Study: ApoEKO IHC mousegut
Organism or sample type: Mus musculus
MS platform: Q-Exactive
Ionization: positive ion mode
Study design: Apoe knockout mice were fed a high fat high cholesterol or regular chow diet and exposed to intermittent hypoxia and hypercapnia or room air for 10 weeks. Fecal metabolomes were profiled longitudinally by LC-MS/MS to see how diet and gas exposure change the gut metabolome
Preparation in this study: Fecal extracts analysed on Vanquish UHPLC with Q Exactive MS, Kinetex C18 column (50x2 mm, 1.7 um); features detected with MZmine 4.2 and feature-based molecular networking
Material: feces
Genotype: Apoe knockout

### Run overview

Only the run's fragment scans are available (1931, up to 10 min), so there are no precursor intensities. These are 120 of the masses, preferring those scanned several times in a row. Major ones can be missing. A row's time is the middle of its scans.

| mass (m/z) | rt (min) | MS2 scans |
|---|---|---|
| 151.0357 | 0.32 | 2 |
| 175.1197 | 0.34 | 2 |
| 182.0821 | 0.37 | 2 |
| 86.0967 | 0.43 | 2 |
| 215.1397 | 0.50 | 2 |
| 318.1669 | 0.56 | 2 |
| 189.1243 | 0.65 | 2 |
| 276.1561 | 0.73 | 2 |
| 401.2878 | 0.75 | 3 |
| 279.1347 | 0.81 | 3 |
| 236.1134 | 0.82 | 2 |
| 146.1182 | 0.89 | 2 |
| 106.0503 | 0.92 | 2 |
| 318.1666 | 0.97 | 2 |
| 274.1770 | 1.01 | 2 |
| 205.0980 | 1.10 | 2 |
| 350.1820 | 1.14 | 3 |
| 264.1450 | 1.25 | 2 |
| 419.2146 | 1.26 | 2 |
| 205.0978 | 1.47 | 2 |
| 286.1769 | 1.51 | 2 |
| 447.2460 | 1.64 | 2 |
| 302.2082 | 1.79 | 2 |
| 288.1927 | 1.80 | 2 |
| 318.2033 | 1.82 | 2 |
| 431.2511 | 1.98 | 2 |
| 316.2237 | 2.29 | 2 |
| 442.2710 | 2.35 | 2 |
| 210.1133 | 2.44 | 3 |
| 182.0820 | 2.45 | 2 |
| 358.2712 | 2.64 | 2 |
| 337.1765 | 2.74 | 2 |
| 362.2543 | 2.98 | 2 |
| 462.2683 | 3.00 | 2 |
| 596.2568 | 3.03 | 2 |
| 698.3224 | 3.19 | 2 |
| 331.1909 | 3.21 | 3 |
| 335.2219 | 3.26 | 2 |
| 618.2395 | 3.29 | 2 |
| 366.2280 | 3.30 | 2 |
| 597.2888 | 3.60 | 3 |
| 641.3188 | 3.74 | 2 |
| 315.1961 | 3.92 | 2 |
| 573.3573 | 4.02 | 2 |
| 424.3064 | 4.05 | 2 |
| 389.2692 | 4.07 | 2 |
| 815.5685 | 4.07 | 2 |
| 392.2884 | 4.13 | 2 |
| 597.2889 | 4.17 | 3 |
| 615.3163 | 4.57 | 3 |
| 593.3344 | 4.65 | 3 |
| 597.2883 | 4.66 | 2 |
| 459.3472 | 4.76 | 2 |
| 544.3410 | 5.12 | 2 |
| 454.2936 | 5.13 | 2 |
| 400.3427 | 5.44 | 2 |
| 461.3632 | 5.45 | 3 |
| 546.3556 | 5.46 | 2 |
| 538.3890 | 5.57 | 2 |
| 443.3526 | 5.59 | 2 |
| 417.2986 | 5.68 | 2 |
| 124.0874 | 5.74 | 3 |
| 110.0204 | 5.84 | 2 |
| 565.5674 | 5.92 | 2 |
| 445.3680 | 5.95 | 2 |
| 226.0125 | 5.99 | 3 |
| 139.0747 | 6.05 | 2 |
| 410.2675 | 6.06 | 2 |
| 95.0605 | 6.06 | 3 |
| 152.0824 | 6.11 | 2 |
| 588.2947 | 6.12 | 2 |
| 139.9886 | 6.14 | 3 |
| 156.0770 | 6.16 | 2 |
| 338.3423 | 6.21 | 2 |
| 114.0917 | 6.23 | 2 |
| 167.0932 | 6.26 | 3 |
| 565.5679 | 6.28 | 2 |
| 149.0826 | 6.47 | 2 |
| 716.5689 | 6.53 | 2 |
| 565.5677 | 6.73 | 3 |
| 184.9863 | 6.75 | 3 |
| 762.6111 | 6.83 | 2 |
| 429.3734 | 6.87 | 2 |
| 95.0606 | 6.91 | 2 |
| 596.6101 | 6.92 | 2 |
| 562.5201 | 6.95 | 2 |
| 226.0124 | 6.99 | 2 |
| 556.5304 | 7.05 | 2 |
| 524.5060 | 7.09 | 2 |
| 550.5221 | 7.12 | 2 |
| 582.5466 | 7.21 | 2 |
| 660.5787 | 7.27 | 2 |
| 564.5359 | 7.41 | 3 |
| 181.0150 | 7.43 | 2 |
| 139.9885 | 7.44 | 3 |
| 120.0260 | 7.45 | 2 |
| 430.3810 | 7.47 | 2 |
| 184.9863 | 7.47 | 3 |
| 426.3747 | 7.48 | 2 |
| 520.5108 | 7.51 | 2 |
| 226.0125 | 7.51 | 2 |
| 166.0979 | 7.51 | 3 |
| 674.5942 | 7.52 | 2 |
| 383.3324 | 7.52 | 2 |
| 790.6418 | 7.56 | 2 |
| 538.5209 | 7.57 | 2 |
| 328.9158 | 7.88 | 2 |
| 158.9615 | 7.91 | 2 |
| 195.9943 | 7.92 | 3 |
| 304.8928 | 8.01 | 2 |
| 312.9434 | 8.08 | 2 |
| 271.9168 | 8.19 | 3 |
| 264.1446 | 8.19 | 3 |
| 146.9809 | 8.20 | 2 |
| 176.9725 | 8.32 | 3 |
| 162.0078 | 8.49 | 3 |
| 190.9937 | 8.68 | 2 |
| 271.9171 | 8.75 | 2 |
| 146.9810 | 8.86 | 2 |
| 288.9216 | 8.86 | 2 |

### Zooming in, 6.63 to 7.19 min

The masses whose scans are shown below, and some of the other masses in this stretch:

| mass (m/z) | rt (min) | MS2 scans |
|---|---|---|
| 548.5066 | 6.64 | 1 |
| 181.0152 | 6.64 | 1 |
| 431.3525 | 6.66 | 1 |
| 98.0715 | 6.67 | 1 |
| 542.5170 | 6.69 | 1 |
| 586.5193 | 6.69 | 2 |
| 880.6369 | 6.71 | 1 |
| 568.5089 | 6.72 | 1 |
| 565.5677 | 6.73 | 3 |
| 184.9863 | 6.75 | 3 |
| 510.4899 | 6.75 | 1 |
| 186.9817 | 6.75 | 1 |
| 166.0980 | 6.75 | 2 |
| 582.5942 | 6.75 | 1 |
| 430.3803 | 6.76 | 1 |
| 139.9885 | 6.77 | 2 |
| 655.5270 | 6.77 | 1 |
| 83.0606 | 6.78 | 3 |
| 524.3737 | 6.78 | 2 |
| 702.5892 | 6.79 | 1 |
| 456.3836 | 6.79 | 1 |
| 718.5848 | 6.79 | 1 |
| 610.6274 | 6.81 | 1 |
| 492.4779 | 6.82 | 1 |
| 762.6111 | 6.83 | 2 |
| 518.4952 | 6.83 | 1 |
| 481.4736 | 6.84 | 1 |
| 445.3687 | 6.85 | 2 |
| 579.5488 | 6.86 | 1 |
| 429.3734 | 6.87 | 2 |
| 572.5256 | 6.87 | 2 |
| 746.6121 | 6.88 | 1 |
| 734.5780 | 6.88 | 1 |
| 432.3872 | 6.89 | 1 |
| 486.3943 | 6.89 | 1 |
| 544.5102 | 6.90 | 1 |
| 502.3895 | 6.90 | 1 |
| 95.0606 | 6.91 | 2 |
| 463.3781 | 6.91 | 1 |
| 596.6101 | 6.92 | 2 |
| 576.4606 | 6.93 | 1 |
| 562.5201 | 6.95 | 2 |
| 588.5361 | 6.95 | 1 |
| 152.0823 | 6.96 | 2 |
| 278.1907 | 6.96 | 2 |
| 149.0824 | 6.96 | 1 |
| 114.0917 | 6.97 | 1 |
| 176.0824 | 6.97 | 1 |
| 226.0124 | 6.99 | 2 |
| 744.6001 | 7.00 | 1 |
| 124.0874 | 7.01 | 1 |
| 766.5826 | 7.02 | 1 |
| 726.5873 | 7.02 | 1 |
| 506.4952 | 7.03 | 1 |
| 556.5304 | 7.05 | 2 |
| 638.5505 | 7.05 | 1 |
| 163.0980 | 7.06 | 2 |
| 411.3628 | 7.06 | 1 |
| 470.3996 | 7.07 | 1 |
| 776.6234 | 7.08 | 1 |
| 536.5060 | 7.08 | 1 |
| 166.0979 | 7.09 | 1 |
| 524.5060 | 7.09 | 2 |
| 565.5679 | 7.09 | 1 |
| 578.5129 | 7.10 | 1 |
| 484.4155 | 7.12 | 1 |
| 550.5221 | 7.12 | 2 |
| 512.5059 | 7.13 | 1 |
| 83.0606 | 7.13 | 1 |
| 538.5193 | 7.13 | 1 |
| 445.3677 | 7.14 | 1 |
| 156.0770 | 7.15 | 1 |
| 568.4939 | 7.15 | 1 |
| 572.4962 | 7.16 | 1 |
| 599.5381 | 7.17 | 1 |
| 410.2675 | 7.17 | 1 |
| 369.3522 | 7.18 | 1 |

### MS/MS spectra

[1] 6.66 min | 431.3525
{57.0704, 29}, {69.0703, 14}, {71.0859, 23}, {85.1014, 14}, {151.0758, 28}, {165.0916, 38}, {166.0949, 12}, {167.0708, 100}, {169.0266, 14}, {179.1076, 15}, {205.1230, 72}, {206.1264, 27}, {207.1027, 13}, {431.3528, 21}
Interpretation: Composition C28H47O3+; not identified further. (p = 0.93).
Peak formulas, by exact mass: 57.0704 C4H9+; 69.0703 C5H9+; 71.0859 C5H11+; 85.1014 C6H13+; 151.0758 C9H11O2+; 165.0916 C10H13O2+; 167.0708 C9H11O3+; 179.1076 C11H15O2+; 205.1230 C13H17O2+; 207.1027 C12H15O3+; 431.3528 C28H47O3+ precursor
Candidates for C28H46O3 [M+H]+, with the chance of each: 12% CC(=CCC1=C(O)C(C)=C(C)C(=O)C1=O)CCCC(C)CCCC(C)CCCC(C)C; 3% CC1=C(C)C2=C(CCC(C)(CCCC(C)CCCC(C)CCCC(C)C)O2)C(=O)C1=O; 3% Cc1c(O)cc2c(c1C)OC(C)(CCCC(C)CCCC(C)CCCC(C)C)CC2=O; 82% other

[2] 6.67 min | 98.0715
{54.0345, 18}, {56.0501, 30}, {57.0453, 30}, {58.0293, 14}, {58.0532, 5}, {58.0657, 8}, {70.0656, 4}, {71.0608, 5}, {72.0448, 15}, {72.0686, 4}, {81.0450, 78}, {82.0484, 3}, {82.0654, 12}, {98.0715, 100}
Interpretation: Composition C4H8N3+; not identified further. (p = 1.00).
Peak formulas, by exact mass: 54.0345 C3H4N+ loss of CH4N2; 56.0501 C3H6N+ loss of CH2N2; 57.0453 C2H5N2+ loss of C2H3N; 58.0657 C3H8N+ loss of CN2; 71.0608 C3H7N2+ loss of HCN; 81.0450 C4H5N2+ loss of NH3; 98.0715 C4H8N3+ precursor

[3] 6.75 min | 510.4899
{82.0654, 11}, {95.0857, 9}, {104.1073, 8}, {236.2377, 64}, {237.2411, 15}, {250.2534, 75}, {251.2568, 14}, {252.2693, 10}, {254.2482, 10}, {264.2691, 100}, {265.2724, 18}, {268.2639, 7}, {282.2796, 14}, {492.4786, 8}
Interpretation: Level 3: Cer 32:1;O2 | C32H63NO3 | [M+H]+. Only the total of carbons and double bonds is known.
Peak formulas, by exact mass: 82.0654 C5H8N+; 95.0857 C7H11+; 236.2377 C16H30N+; 250.2534 C17H32N+; 252.2693 C17H34N+; 254.2482 C16H32NO+; 264.2691 C18H34N+; 268.2639 C17H34NO+; 282.2796 C18H36NO+; 492.4786 C32H62NO2+ loss of H2O

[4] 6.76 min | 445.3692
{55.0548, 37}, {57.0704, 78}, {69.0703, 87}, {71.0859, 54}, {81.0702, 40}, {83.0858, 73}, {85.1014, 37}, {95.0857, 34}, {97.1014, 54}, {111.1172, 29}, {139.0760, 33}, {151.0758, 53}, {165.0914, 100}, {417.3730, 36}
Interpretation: Composition C29H49O3+; not identified further. (p = 0.98).
Peak formulas, by exact mass: 55.0548 C4H7+; 57.0704 C4H9+; 69.0703 C5H9+; 71.0859 C5H11+; 81.0702 C6H9+; 83.0858 C6H11+; 85.1014 C6H13+; 95.0857 C7H11+; 97.1014 C7H13+; 111.1172 C8H15+; 139.0760 C8H11O2+; 151.0758 C9H11O2+; 165.0914 C10H13O2+; 417.3730 C28H49O2+ loss of CO

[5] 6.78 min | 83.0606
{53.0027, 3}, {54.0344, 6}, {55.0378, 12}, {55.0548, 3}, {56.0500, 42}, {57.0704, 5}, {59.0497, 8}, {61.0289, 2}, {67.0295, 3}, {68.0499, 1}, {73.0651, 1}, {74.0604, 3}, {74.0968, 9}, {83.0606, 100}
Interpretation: Likely formula C4H6N2 ([M+H]+, ion C4H7N2+). (p = 0.98).
Peak formulas, by exact mass: 54.0344 C3H4N+ loss of CH3N; 56.0500 C3H6N+ loss of HCN; 67.0295 C3H3N2+ loss of CH4; 83.0606 C4H7N2+ precursor
Candidates for C4H6N2 [M+H]+, with the chance of each: 36% 1-Methylimidazole, Cn1ccnc1; 7% 4-methylimidazole, Cc1cnc[nH]1; 57% other

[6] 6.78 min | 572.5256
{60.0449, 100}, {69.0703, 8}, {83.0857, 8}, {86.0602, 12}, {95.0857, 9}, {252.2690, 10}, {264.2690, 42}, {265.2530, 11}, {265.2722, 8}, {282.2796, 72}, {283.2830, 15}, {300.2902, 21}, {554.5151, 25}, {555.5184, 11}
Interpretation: Composition C34H70NO5+; not identified further. (p = 1.00). Likely class: Sphingolipids.
Peak formulas, by exact mass: 60.0449 C2H6NO+; 69.0703 C5H9+; 83.0857 C6H11+; 86.0602 C4H8NO+; 95.0857 C7H11+; 252.2690 C17H34N+; 264.2690 C18H34N+; 265.2530 C18H33O+; 282.2796 C18H36NO+; 300.2902 C18H38NO2+; 554.5151 C34H68NO4+ loss of H2O

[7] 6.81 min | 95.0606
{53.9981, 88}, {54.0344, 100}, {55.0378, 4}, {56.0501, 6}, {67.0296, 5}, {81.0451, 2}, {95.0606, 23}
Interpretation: Composition C5H7N2+; not identified further. (p = 1.00).
Peak formulas, by exact mass: 54.0344 C3H4N+ loss of C2H3N; 56.0501 C3H6N+ loss of C2HN; 67.0296 C3H3N2+ loss of C2H4; 95.0606 C5H7N2+ precursor

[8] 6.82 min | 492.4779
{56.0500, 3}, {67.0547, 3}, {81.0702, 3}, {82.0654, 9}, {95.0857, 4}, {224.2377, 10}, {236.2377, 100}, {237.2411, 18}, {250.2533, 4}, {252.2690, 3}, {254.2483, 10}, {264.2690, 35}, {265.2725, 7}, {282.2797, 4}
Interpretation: Comes out with scan 3, and together they fit one molecule, C32H63NO3, as [M+H]+ there and [M+H-H2O]+ here. ceramide; Cer 32:1;O2; C32H63NO3; [M+H-H2O]+.
Peak formulas, by exact mass: 82.0654 C5H8N+; 224.2377 C15H30N+; 236.2377 C16H30N+; 250.2533 C17H32N+; 254.2483 C16H32NO+; 264.2690 C18H34N+

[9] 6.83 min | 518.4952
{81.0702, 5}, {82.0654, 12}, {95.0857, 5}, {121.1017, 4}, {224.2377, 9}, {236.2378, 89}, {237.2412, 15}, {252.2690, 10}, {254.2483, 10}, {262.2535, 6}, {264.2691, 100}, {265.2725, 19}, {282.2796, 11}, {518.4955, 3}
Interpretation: Level 3: Cer 34:2;O2 | C34H65NO3 | [M+H-H2O]+. Sum composition; the individual chains are not resolved.
Peak formulas, by exact mass: 81.0702 C6H9+; 82.0654 C5H8N+; 95.0857 C7H11+; 224.2377 C15H30N+; 236.2378 C16H30N+; 252.2690 C17H34N+; 254.2483 C16H32NO+; 262.2535 C18H32N+; 264.2691 C18H34N+; 282.2796 C18H36NO+; 518.4955 C34H64NO2+ precursor

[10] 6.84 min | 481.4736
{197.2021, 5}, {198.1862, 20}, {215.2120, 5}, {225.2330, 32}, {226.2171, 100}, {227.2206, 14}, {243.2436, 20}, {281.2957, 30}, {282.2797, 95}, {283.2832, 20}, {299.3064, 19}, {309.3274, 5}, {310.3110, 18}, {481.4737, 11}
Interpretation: Likely formula C30H60N2O2 ([M+H]+, ion C30H61N2O2+). (p = 0.96).
Peak formulas, by exact mass: 197.2021 C12H25N2+; 198.1862 C12H24NO+; 215.2120 C12H27N2O+; 225.2330 C14H29N2+; 226.2171 C14H28NO+; 243.2436 C14H31N2O+; 281.2957 C18H37N2+; 282.2797 C18H36NO+; 299.3064 C18H39N2O+; 309.3274 C20H41N2+; 310.3110 C20H40NO+; 481.4737 C30H61N2O2+ precursor
Candidates for C30H60N2O2 [M+H]+, with the chance of each: 18% CCCCCCCCCCCCCCCC(=O)NCCNC(=O)CCCCCCCCCCC (in silico); 82% other

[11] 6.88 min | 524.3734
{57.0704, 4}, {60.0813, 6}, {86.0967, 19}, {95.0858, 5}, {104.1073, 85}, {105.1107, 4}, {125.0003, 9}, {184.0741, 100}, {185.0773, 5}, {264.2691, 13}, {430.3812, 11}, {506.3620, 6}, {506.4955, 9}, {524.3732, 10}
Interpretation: lysophosphatidylcholine; LPC 18:0; C26H54NO7P; [M+H]+. The spectrum gives chain length, not branching or attachment site.
Peak formulas, by exact mass: 57.0704 C4H9+; 60.0813 C3H10N+; 86.0967 C5H12N+; 95.0858 C7H11+; 104.1073 C5H14NO+; 125.0003 C2H6O4P+; 184.0741 C5H15NO4P+; 264.2691 C18H34N+; 506.3620 C26H53NO6P+ loss of H2O; 524.3732 C26H55NO7P+ precursor

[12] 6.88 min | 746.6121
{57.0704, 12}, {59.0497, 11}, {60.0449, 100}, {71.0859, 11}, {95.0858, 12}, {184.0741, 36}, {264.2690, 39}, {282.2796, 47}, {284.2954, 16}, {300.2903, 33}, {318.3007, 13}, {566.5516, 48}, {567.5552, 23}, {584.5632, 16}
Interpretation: Precursor loses C6H12O6 to 566.5516. By mass alone: 95.0858 C7H11+, 71.0859 C5H11+, 60.0449 C2H6NO+, 59.0497 C3H7O+, 57.0704 C4H9+. No formula scored well. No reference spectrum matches.

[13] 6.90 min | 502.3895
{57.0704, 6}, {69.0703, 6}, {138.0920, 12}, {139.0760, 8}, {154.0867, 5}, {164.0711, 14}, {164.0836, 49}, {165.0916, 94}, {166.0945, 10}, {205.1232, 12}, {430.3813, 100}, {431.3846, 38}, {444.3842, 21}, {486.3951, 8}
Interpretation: Best ion formula, uncertain: C31H52NO4+. (p = 0.58).
Peak formulas, by exact mass: 57.0704 C4H9+; 69.0703 C5H9+; 138.0920 C8H12NO+; 139.0760 C8H11O2+; 154.0867 C8H12NO2+; 164.0711 C9H10NO2+; 164.0836 C10H12O2+•; 165.0916 C10H13O2+; 205.1232 C13H17O2+; 430.3813 C29H50O2+•; 444.3842 C29H50NO2+ loss of C2H2O2

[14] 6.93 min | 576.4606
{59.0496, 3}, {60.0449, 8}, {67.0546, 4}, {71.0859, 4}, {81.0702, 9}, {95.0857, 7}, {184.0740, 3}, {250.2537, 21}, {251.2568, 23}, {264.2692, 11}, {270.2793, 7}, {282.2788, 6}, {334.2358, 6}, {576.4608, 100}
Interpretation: Composition C33H63NNaO5+; not identified further. (p = 0.98). Likely class: Carboxylic acids and derivatives. This ion alone may not settle the call.
Peak formulas, by exact mass: 59.0496 C3H7O+; 60.0449 C2H6NO+; 67.0546 C5H7+; 71.0859 C5H11+; 81.0702 C6H9+; 95.0857 C7H11+; 250.2537 C17H32N+; 264.2692 C18H34N+; 270.2793 C17H36NO+; 282.2788 C18H36NO+; 334.2358 C18H33NNaO3+; 576.4608 C33H63NNaO5+ precursor

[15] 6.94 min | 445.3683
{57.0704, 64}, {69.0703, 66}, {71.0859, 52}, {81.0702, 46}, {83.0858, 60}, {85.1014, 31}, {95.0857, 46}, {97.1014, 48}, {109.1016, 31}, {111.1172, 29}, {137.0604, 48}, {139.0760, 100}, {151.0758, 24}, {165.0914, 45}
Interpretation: Composition C29H49O3+; not identified further. (p = 0.96). Likely class: Prenol lipids.
Peak formulas, by exact mass: 57.0704 C4H9+; 69.0703 C5H9+; 71.0859 C5H11+; 81.0702 C6H9+; 83.0858 C6H11+; 85.1014 C6H13+; 95.0857 C7H11+; 97.1014 C7H13+; 109.1016 C8H13+; 111.1172 C8H15+; 137.0604 C8H9O2+; 139.0760 C8H11O2+; 151.0758 C9H11O2+; 165.0914 C10H13O2+

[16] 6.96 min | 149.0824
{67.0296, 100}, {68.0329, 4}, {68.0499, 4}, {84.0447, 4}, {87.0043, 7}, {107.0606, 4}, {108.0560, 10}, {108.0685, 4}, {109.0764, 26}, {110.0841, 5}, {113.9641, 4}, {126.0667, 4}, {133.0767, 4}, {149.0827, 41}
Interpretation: Composition C7H9N4+; not identified further. (p = 0.99).
Peak formulas, by exact mass: 67.0296 C3H3N2+ loss of C4H6N2; 68.0499 C4H6N+ loss of C3H3N3; 107.0606 C6H7N2+ loss of CH2N2; 108.0560 C5H6N3+ loss of C2H3N; 109.0764 C6H9N2+ loss of CN2; 149.0827 C7H9N4+ precursor
Candidates for C7H8N4 [M+H]+, with the chance of each: 8% (2,6-dimethylpyrimidin-4-yl)cyanamide, Cc1cc(NC#N)nc(C)n1; 3% Cc1nc(C)nc(CC#N)n1 (in silico); 89% other

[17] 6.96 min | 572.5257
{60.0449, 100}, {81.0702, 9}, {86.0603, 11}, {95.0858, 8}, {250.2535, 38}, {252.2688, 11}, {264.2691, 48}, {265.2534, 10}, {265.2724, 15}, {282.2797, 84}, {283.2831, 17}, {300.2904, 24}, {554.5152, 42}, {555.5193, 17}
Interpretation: Composition C34H70NO5+; not identified further. (p = 1.00). Likely class: Sphingolipids.
Peak formulas, by exact mass: 60.0449 C2H6NO+; 81.0702 C6H9+; 86.0603 C4H8NO+; 95.0858 C7H11+; 250.2535 C17H32N+; 252.2688 C17H34N+; 264.2691 C18H34N+; 265.2534 C18H33O+; 282.2797 C18H36NO+; 300.2904 C18H38NO2+; 554.5152 C34H68NO4+ loss of H2O

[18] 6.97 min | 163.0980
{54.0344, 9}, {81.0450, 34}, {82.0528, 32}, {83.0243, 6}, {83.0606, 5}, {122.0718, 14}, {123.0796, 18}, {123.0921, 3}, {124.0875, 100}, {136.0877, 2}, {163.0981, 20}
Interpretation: Composition C8H11N4+; not identified further. (p = 0.94).
Peak formulas, by exact mass: 54.0344 C3H4N+; 81.0450 C4H5N2+ loss of C4H6N2; 83.0606 C4H7N2+ loss of C4H4N2; 122.0718 C6H8N3+ loss of C2H3N; 123.0796 C6H9N3+•; 124.0875 C6H10N3+ loss of C2HN; 163.0981 C8H11N4+ precursor

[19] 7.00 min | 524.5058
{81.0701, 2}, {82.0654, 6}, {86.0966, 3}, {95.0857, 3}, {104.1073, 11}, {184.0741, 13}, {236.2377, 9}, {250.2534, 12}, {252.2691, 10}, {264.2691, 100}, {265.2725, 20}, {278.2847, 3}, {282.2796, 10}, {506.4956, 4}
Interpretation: ceramide; Cer 18:1;O2/15:0; C33H65NO3; [M+H]+.
Peak formulas, by exact mass: 82.0654 C5H8N+; 236.2377 C16H30N+; 250.2534 C17H32N+; 252.2691 C17H34N+; 264.2691 C18H34N+; 282.2796 C18H36NO+; 506.4956 C33H64NO2+ loss of H2O

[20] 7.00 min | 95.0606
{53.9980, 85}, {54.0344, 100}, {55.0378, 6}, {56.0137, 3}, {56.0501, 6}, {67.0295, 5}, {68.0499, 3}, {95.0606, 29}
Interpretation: Composition C5H7N2+; not identified further. (p = 1.00).
Peak formulas, by exact mass: 54.0344 C3H4N+ loss of C2H3N; 56.0501 C3H6N+ loss of C2HN; 67.0295 C3H3N2+ loss of C2H4; 95.0606 C5H7N2+ precursor

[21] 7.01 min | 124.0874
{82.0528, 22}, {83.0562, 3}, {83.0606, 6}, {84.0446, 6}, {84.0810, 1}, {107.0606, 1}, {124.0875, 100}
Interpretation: Composition C6H10N3+; not identified further. (p = 0.99).
Peak formulas, by exact mass: 83.0606 C4H7N2+ loss of C2H3N; 107.0606 C6H7N2+ loss of NH3; 124.0875 C6H10N3+ precursor

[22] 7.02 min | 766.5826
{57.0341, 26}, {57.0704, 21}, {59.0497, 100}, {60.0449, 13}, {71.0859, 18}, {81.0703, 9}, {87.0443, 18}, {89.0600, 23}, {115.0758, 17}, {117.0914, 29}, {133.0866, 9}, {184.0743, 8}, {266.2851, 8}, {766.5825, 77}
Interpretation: Probably HexCer 36:1;O3, C42H81NO9, as [M+Na]+. This ion alone may not settle the call. (p = 0.84).
Peak formulas, by exact mass: 57.0341 C3H5O+; 57.0704 C4H9+; 59.0497 C3H7O+; 60.0449 C2H6NO+; 71.0859 C5H11+; 81.0703 C6H9+; 87.0443 C4H7O2+; 115.0758 C6H11O2+; 117.0914 C6H13O2+; 266.2851 C18H36N+; 766.5825 C42H81NNaO9+ precursor

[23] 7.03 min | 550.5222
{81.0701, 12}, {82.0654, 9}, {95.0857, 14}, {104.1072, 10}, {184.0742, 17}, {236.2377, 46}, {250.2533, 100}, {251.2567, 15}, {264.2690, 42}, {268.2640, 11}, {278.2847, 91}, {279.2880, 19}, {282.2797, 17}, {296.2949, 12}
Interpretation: Level 3: Cer 35:2;O2 | C35H67NO3 | [M+H]+.
Peak formulas, by exact mass: 81.0701 C6H9+; 82.0654 C5H8N+; 95.0857 C7H11+; 236.2377 C16H30N+; 250.2533 C17H32N+; 264.2690 C18H34N+; 268.2640 C17H34NO+; 278.2847 C19H36N+; 282.2797 C18H36NO+; 296.2949 C19H38NO+

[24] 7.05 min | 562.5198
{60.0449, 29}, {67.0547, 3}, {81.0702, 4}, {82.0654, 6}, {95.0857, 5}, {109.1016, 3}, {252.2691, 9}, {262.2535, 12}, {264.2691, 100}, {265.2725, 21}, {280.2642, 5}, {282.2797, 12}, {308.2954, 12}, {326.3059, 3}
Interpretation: Lipid: Cer 18:1;O2/18:2 (C36H67NO3, [M+H]+).
Peak formulas, by exact mass: 60.0449 C2H6NO+; 81.0702 C6H9+; 82.0654 C5H8N+; 95.0857 C7H11+; 252.2691 C17H34N+; 262.2535 C18H32N+; 264.2691 C18H34N+; 280.2642 C18H34NO+; 282.2797 C18H36NO+; 308.2954 C20H38NO+

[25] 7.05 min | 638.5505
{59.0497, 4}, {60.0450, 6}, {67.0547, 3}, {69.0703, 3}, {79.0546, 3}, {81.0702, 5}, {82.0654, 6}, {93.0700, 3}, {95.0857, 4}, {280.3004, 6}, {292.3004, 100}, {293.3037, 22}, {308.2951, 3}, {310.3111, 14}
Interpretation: By mass alone: 82.0654 C5H8N+, 60.0450 C2H6NO+. Ranked ion formulas (unconfirmed): C42H72NO3+, score 0.44. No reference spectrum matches.

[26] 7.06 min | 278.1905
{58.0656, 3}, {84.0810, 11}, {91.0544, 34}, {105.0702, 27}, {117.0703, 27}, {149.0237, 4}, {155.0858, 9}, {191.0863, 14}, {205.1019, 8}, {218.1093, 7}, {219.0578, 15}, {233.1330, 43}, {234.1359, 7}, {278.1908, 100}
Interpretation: Composition C20H24N+; not identified further. (p = 1.00). Likely class: Dibenzocycloheptenes.
Peak formulas, by exact mass: 58.0656 C3H8N+; 84.0810 C5H10N+; 91.0544 C7H7+; 105.0702 C8H9+; 117.0703 C9H9+; 155.0858 C12H11+; 191.0863 C15H11+ loss of C5H13N; 205.1019 C16H13+ loss of C4H11N; 218.1093 C17H14+•; 233.1330 C18H17+ loss of C2H7N; 278.1908 C20H24N+ precursor

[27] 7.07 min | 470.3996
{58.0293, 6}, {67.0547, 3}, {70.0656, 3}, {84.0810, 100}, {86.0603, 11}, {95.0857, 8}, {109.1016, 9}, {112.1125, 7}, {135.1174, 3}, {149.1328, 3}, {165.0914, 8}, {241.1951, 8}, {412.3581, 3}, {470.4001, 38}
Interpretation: Best ion formula, uncertain: C31H52NO2+. (p = 0.69).
Peak formulas, by exact mass: 58.0293 C2H4NO+; 84.0810 C5H10N+; 86.0603 C4H8NO+; 95.0857 C7H11+; 109.1016 C8H13+; 112.1125 C7H14N+; 165.0914 C10H13O2+; 241.1951 C18H25+; 470.4001 C31H52NO2+ precursor
Candidates for C31H51NO2 [M+H]+, with the chance of each: 10% CC(=O)OC1CCC2(C)C(CC=C3C2CCC2(C)C3CCC2C(C)CC2NCCC2C(C)C)C1 (in silico); 8% CCC(C(C)C)C1NC1C(C)C1CCC2C3CC=C4CC(OC(C)=O)CCC4(C)C3CCC12C; 82% other

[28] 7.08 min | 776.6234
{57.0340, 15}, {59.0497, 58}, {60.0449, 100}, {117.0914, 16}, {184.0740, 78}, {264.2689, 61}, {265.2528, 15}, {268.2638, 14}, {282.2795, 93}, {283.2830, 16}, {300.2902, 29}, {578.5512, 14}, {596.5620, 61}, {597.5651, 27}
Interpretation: Precursor loses C6H12O6 to 596.5620. By mass alone: 117.0914 C6H13O2+, 60.0449 C2H6NO+, 59.0497 C3H7O+, 57.0340 C3H5O+. No formula scored well. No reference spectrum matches.

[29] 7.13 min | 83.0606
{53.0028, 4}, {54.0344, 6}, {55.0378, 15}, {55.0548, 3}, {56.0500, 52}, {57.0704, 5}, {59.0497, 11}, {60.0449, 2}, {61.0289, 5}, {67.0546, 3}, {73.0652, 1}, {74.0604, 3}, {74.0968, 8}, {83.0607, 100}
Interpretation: Likely formula C4H6N2 ([M+H]+, ion C4H7N2+). (p = 0.98).
Peak formulas, by exact mass: 54.0344 C3H4N+ loss of CH3N; 56.0500 C3H6N+ loss of HCN; 83.0607 C4H7N2+ precursor
Candidates for C4H6N2 [M+H]+, with the chance of each: 36% 1-Methylimidazole, Cn1ccnc1; 7% 4-methylimidazole, Cc1cnc[nH]1; 57% other

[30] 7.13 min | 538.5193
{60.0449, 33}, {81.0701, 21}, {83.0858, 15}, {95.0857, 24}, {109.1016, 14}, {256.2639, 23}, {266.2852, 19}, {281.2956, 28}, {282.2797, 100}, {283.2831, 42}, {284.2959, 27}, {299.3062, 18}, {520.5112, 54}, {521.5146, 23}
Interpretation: Composition C34H68NO3+; not identified further. This ion alone may not settle the call. (p = 0.95).
Peak formulas, by exact mass: 60.0449 C2H6NO+; 81.0701 C6H9+; 83.0858 C6H11+; 95.0857 C7H11+; 109.1016 C8H13+; 256.2639 C16H34NO+; 266.2852 C18H36N+; 282.2797 C18H36NO+; 284.2959 C18H38NO+; 520.5112 C34H66NO2+ loss of H2O

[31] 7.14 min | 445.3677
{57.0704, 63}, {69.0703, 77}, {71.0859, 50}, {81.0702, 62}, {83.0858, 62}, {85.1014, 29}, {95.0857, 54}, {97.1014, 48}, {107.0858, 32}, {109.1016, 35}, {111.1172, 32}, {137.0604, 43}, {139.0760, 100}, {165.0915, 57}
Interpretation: Composition C29H49O3+; not identified further. (p = 0.98).
Peak formulas, by exact mass: 57.0704 C4H9+; 69.0703 C5H9+; 71.0859 C5H11+; 81.0702 C6H9+; 83.0858 C6H11+; 85.1014 C6H13+; 95.0857 C7H11+; 97.1014 C7H13+; 107.0858 C8H11+; 109.1016 C8H13+; 111.1172 C8H15+; 137.0604 C8H9O2+; 139.0760 C8H11O2+; 165.0915 C10H13O2+
Candidates for C29H48O3 [M+H]+, with the chance of each: 6% CC(=CC(=O)c1c(C)c(O)c(C)c(C)c1O)CCCC(C)CCCC(C)CCCC(C)C; 3% CC(=CCC1=C(C)C(=O)C2(C)OC2(C)C1=O)CCCC(C)CCCC(C)CCCC(C)C; 3% Cc1c(C)c2c(c(C=O)c1O)CCC(C)(CCCC(C)CCCC(C)CCCC(C)C)O2; 3% Cc1cc2c(c(C)c1O)C(=O)CC(C)(CCCC(C)CCCC(C)CCCCC(C)C)O2 (in silico); 85% other

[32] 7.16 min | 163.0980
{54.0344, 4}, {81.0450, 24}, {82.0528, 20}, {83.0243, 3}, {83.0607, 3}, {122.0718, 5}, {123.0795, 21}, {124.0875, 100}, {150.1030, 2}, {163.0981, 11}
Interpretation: Composition C8H11N4+; not identified further. (p = 0.94).
Peak formulas, by exact mass: 81.0450 C4H5N2+ loss of C4H6N2; 122.0718 C6H8N3+ loss of C2H3N; 123.0795 C6H9N3+•; 124.0875 C6H10N3+ loss of C2HN; 163.0981 C8H11N4+ precursor

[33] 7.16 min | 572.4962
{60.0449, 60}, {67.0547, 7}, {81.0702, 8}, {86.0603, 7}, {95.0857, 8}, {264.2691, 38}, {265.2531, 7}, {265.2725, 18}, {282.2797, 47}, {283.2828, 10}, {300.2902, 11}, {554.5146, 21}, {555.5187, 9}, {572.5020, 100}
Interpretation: By mass alone: 95.0857 C7H11+, 86.0603 C4H8NO+, 81.0702 C6H9+, 67.0547 C5H7+, 60.0449 C2H6NO+. No formula scored well. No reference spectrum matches.

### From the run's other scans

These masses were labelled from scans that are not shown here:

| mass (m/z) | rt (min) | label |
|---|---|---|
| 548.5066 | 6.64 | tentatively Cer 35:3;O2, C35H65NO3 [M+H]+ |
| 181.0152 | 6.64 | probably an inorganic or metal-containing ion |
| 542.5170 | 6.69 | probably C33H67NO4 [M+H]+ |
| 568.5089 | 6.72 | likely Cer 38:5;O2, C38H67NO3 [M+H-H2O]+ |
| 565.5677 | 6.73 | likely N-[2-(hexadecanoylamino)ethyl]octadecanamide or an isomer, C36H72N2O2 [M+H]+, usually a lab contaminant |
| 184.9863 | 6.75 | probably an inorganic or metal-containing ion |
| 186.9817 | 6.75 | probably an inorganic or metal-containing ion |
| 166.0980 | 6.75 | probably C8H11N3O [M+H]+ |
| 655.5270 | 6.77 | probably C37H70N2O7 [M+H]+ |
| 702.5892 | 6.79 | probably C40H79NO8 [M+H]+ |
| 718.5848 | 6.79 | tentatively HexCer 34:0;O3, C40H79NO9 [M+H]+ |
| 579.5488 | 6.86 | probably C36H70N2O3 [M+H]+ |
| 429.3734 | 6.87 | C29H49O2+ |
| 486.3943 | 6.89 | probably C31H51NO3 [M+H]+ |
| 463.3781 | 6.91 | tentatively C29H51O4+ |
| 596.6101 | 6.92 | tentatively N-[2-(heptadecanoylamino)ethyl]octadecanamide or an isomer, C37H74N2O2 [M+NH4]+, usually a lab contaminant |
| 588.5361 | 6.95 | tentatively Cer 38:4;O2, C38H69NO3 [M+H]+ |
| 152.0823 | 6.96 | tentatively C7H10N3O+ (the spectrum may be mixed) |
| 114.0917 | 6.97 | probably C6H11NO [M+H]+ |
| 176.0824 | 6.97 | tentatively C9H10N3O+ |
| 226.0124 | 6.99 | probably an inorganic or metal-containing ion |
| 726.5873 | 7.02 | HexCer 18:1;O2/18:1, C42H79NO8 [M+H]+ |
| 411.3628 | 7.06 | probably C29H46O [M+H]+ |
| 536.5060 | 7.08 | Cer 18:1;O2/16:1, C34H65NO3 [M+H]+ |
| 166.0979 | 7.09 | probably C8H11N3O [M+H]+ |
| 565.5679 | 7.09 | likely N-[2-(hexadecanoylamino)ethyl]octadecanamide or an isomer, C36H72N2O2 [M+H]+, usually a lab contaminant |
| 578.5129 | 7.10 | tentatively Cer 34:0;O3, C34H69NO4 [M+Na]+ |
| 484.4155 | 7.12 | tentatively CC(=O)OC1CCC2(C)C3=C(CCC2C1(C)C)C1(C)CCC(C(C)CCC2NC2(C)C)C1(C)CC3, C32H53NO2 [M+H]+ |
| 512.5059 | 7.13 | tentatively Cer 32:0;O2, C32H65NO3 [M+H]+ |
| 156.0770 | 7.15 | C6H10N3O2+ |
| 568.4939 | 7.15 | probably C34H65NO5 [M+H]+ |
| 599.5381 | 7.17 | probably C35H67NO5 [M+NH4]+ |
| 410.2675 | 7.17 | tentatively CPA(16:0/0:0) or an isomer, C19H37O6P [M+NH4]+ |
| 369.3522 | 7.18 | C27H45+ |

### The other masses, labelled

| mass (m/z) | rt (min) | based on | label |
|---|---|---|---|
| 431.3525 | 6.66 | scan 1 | C28H47O3+ |
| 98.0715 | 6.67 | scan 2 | C4H8N3+ |
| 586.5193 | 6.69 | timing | probably [M+H]+ of the molecule that gives 568.5089 (likely Cer 38:5;O2) |
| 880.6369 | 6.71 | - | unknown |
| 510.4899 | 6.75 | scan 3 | Cer 32:1;O2, C32H63NO3 [M+H]+ |
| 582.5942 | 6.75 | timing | probably [M+NH4]+ of the molecule that gives 565.5677 (likely N-[2-(hexadecanoylamino)ethyl]octadecanamide or an isomer), usually a lab contaminant |
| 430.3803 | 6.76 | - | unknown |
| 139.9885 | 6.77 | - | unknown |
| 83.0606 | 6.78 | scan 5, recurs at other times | probably C4H6N2 [M+H]+ (perhaps background, or a peak's tail) |
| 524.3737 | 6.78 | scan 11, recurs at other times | LPC 18:0, C26H54NO7P [M+H]+ (perhaps background, or a peak's tail) |
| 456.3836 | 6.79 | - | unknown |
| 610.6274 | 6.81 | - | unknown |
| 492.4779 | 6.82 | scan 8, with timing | probably [M+H-H2O]+ of the molecule that gives 510.4899 (Cer 32:1;O2) |
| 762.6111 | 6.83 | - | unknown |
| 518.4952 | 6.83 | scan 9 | Cer 34:2;O2, C34H65NO3 [M+H-H2O]+ |
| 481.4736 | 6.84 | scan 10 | probably C30H60N2O2 [M+H]+ |
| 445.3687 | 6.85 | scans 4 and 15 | C29H49O3+ |
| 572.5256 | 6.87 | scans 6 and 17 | C34H70NO5+ |
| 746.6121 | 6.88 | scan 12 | unknown |
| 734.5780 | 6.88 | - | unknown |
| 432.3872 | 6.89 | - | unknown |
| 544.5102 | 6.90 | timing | probably [M+H-H2O]+ of the molecule that gives 562.5201 (Cer 18:1;O2/18:2) |
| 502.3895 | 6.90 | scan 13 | tentatively C31H52NO4+ |
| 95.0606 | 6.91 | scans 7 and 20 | C5H7N2+ |
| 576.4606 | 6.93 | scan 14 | probably C33H63NNaO5+ |
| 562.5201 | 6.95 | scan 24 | Cer 18:1;O2/18:2, C36H67NO3 [M+H]+ |
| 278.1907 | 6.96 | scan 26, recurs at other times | C20H24N+ (perhaps background, or a peak's tail) |
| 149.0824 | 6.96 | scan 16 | C7H9N4+ |
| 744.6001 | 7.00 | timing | probably [M+H]+ of the molecule that gives 766.5826 (likely HexCer 36:1;O3) |
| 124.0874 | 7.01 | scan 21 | C6H10N3+ |
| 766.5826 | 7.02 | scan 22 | likely HexCer 36:1;O3, C42H81NO9 [M+Na]+ |
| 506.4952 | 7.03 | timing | probably [M+H-H2O]+ of the molecule that gives 524.5060 (Cer 18:1;O2/15:0) |
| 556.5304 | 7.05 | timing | probably [M+H]+ of the molecule that gives 578.5129 (tentatively Cer 34:0;O3) |
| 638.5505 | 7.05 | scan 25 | unknown |
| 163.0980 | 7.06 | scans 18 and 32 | C8H11N4+ |
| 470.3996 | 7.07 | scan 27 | tentatively C31H52NO2+ |
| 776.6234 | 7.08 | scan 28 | unknown |
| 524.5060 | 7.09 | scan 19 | Cer 18:1;O2/15:0, C33H65NO3 [M+H]+ |
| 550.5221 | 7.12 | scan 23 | Cer 35:2;O2, C35H67NO3 [M+H]+ |
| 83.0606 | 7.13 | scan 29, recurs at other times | probably C4H6N2 [M+H]+ (perhaps background, or a peak's tail) |
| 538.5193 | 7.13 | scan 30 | probably C34H68NO3+ |
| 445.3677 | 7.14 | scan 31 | C29H49O3+ |
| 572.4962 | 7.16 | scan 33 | unknown |

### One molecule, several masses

- At 6.72 min, 2 masses probably come from one molecule, likely Cer 38:5;O2 (C38H67NO3): 568.5089 [M+H-H2O]+ and 586.5193 [M+H]+.
- At 6.73 min, 2 masses probably come from one molecule, likely N-[2-(hexadecanoylamino)ethyl]octadecanamide or an isomer (C36H72N2O2), usually a lab contaminant: 565.5677 [M+H]+ and 582.5942 [M+NH4]+.
- At 6.75 min, 2 masses probably come from one molecule, Cer 32:1;O2 (C32H63NO3): 510.4899 [M+H]+ and 492.4779 [M+H-H2O]+.
- At 6.95 min, 2 masses probably come from one molecule, Cer 18:1;O2/18:2 (C36H67NO3): 562.5201 [M+H]+ and 544.5102 [M+H-H2O]+.
- At 7.02 min, 2 masses probably come from one molecule, likely HexCer 36:1;O3 (C42H81NO9): 766.5826 [M+Na]+ and 744.6001 [M+H]+.
- At 7.09 min, 2 masses probably come from one molecule, Cer 18:1;O2/15:0 (C33H65NO3): 524.5060 [M+H]+ and 506.4952 [M+H-H2O]+.
- At 7.10 min, 2 masses probably come from one molecule, tentatively Cer 34:0;O3 (C34H69NO4): 578.5129 [M+Na]+ and 556.5304 [M+H]+.